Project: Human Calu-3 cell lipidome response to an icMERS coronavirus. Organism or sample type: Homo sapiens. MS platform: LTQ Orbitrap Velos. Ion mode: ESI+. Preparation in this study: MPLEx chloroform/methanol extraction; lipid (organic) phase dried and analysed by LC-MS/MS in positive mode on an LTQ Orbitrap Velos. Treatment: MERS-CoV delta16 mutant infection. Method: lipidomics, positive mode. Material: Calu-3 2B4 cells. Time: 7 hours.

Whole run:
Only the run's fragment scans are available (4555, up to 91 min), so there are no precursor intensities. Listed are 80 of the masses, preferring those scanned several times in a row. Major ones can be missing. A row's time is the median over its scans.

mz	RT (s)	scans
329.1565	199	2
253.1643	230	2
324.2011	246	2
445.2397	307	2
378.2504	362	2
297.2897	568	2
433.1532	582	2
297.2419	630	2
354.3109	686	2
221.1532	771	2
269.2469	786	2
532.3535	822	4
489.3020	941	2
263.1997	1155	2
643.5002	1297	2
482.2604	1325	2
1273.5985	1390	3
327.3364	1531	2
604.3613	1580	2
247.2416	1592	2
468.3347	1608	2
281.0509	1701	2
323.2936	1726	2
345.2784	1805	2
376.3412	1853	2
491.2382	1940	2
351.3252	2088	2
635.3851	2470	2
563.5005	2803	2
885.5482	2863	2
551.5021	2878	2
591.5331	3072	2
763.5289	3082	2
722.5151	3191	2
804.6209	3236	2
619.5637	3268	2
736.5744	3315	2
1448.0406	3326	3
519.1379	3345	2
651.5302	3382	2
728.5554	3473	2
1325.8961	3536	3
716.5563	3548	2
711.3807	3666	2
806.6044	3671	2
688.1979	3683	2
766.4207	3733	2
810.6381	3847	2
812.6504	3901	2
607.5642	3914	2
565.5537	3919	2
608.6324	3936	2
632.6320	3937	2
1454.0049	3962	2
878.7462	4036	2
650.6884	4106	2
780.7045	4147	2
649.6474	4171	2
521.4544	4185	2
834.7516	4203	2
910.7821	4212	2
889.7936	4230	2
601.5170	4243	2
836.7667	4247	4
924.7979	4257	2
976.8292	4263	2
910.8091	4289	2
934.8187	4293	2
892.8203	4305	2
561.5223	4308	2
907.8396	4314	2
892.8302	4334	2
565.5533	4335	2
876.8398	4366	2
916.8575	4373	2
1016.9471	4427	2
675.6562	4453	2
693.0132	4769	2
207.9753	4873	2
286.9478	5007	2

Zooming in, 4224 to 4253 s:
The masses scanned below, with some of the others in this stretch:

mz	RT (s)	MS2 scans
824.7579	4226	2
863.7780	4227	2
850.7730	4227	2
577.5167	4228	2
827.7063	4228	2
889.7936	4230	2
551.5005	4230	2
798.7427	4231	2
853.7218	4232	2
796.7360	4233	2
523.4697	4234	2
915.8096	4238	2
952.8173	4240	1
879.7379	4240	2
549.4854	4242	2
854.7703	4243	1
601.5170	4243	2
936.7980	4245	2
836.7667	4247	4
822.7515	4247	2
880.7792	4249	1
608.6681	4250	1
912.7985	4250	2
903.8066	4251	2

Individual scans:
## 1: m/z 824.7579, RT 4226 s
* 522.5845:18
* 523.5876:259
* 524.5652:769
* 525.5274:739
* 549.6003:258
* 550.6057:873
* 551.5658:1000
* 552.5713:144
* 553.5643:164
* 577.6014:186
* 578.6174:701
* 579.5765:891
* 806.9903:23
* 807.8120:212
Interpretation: Tentative composition C51H100NO6+. The selected precursor is its M+2 isotope peak.

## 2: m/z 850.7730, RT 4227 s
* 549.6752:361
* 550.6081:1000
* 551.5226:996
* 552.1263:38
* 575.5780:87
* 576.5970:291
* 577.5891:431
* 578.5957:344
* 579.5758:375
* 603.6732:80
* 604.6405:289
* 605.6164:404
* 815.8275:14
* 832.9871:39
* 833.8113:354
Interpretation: Tentative composition C53H102NO6+. The selected precursor is its M+2 isotope peak.

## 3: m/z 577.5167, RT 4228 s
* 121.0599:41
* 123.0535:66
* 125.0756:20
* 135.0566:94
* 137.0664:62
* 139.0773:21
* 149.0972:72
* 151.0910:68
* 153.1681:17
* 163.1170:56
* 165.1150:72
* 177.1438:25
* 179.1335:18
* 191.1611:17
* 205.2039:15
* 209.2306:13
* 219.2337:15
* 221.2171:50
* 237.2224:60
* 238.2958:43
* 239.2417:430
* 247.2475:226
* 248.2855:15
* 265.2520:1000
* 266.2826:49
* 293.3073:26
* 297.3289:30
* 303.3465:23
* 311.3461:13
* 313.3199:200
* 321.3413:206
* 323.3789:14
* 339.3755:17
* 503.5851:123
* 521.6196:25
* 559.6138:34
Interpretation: Tentative composition C37H69O4+.

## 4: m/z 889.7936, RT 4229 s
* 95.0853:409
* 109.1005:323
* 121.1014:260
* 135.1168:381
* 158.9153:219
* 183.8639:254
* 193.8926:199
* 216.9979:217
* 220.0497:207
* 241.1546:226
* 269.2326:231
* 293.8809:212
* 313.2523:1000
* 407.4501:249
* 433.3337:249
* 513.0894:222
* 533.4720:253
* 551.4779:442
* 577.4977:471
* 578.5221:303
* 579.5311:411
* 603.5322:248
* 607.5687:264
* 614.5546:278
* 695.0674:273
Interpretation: Tentative composition C55H105N2O6+. This ion alone may not settle the call.
Peak assignments:
95.0853: C7H11+
109.1005: C8H13+
121.1014: C9H13+
135.1168: C10H15+
241.1546: C12H21N2O3+
313.2523: C22H33O+
551.4779: C33H63N2O4+
603.5322: C34H71N2O6+
607.5687: C39H75O4+

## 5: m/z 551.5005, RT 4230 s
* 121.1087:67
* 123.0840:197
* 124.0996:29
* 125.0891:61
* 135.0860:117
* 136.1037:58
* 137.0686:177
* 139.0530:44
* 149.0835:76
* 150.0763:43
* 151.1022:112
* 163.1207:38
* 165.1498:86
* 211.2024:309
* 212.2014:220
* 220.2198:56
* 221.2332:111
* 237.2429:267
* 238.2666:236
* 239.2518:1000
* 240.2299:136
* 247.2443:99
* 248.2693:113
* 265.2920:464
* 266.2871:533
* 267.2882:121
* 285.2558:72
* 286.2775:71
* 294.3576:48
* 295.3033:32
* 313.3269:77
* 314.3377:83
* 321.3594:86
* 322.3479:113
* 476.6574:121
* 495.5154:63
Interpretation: Tentative composition C35H67O4+. This scan alone may not settle the call.

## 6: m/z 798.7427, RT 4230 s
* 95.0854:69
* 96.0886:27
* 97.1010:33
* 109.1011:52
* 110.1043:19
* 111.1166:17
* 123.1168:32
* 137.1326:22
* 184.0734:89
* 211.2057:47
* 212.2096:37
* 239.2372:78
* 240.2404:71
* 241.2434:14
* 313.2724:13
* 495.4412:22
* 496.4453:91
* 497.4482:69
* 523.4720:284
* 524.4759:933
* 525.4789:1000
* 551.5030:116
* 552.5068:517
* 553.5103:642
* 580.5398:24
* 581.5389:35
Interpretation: Tentative composition C49H98NO6+. The selected precursor is its M+2 isotope peak.

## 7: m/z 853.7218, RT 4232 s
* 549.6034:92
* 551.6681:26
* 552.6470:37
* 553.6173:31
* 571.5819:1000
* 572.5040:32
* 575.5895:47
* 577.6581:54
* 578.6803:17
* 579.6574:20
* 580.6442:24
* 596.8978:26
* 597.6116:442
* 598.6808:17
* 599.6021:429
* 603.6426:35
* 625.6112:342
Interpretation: Likely formula C53H98O6 ([M+Na]+, ion C53H98NaO6+). Likely class: Glycerolipids. This scan alone may not settle the call.
Peak assignments:
625.6112: C40H81O4+

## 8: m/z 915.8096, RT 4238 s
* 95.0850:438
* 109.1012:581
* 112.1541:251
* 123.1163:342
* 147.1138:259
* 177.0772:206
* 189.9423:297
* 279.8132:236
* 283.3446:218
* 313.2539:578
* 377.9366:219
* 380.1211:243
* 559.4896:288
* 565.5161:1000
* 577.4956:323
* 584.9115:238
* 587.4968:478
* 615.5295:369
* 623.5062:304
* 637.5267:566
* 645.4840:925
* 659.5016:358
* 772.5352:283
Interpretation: Tentative composition C57H107N2O6+. This ion alone may not settle the call.

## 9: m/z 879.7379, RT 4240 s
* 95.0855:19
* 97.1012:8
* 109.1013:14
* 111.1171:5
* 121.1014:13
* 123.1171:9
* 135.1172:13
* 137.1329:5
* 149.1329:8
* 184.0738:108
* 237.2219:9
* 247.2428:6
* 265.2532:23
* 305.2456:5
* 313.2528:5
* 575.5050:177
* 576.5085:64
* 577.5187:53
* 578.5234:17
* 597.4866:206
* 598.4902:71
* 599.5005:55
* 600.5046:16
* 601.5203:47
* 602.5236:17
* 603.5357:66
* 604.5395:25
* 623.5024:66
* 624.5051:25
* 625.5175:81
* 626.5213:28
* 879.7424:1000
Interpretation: Low-mass fragments fit 135.1172 C10H15+, 121.1014 C9H13+, 109.1013 C8H13+, 95.0855 C7H11+. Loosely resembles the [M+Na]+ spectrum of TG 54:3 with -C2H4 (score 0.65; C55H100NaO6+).

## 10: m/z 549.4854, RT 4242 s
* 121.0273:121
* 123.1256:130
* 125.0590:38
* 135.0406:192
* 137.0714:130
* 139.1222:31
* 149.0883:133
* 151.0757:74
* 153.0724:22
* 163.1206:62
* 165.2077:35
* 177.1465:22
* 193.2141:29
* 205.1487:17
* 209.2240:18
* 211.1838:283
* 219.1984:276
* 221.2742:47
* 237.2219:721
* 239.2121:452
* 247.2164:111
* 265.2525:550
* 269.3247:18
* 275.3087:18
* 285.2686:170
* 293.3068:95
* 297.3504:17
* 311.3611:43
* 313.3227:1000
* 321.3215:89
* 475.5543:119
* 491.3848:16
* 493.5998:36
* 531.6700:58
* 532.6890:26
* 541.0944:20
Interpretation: Ion formula C35H65O4+; adduct and structure open. This scan alone may not settle the call.

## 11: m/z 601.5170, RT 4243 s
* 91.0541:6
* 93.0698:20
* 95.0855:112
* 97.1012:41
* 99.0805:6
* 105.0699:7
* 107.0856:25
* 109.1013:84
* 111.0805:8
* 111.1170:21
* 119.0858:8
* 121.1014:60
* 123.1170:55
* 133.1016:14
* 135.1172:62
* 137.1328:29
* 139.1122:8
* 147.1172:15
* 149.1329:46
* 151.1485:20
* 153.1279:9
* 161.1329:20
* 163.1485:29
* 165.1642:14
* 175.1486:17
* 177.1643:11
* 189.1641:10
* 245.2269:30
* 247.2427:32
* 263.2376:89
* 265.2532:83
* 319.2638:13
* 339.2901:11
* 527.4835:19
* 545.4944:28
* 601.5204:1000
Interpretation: Tentative composition C39H69O4+.
Peak assignments:
91.0541: C7H7+
93.0698: C7H9+
95.0855: C7H11+
97.1012: C7H13+
99.0805: C6H11O+
105.0699: C8H9+
107.0856: C8H11+
109.1013: C8H13+
111.0805: C7H11O+
111.1170: C8H15+
119.0858: C9H11+
121.1014: C9H13+
123.1170: C9H15+
133.1016: C10H13+
135.1172: C10H15+
137.1328: C10H17+
139.1122: C9H15O+
147.1172: C11H15+
149.1329: C11H17+
151.1485: C11H19+
153.1279: C10H17O+
161.1329: C12H17+
163.1485: C12H19+
165.1642: C12H21+
175.1486: C13H19+
177.1643: C13H21+
189.1641: C14H21+
245.2269: C18H29+
247.2427: C18H31+
263.2376: C18H31O+
265.2532: C18H33O+
319.2638: C21H35O2+
339.2901: C21H39O3+
527.4835: C36H63O2+
545.4944: C36H65O3+
601.5204: C39H69O4+ precursor

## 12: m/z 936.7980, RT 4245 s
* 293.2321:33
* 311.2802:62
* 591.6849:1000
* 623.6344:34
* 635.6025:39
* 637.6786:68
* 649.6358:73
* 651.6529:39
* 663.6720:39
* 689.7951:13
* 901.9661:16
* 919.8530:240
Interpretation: Tentative composition C60H106NO6+.

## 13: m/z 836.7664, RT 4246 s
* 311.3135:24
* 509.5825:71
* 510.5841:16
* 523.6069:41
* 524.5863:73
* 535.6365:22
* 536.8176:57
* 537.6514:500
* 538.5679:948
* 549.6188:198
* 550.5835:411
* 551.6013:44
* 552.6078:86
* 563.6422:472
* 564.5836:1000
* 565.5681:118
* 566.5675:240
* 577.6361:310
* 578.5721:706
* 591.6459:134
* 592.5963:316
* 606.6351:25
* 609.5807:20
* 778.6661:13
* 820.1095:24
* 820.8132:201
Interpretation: Tentative composition C52H102NO6+.

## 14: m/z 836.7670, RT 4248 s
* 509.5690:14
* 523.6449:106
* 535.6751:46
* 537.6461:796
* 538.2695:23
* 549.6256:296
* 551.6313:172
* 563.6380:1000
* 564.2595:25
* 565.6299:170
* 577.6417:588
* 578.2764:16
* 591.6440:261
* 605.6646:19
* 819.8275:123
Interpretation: Ion formula C52H102NO6+; adduct and structure open. This scan alone may not settle the call.

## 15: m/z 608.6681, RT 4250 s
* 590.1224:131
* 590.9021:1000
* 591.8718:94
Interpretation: Tentative composition C41H86NO+.

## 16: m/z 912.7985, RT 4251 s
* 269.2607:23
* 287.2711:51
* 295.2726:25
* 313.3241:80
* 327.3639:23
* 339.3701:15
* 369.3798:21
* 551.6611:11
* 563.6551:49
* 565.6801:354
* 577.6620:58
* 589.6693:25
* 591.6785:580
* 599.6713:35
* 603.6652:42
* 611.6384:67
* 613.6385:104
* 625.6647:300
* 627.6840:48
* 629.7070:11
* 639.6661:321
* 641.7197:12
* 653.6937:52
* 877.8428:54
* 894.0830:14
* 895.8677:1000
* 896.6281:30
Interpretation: Tentative composition C58H106NO6+.

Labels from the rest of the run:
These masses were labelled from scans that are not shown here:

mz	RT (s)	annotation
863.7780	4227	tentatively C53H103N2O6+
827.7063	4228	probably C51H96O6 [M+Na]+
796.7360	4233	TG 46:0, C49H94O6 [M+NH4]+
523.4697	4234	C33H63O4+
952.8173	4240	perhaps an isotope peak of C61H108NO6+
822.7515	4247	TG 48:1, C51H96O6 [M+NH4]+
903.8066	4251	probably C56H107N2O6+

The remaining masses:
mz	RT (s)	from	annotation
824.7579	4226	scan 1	perhaps an isotope peak of C51H100NO6+
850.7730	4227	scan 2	perhaps an isotope peak of C53H102NO6+
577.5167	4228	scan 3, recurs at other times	tentatively C37H69O4+ (perhaps background, or a peak's tail)
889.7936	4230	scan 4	tentatively C55H105N2O6+
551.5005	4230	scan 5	tentatively C35H67O4+
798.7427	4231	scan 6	perhaps an isotope peak of C49H98NO6+
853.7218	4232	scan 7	probably C53H98O6 [M+Na]+
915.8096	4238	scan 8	tentatively C57H107N2O6+
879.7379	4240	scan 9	not assigned
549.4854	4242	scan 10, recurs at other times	probably C35H65O4+ (perhaps background, or a peak's tail)
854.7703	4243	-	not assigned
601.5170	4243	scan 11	tentatively C39H69O4+
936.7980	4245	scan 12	tentatively C60H106NO6+
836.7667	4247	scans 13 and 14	tentatively C52H102NO6+
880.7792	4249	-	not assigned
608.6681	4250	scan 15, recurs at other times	tentatively C41H86NO+ (perhaps background, or a peak's tail)
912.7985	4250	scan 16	tentatively C58H106NO6+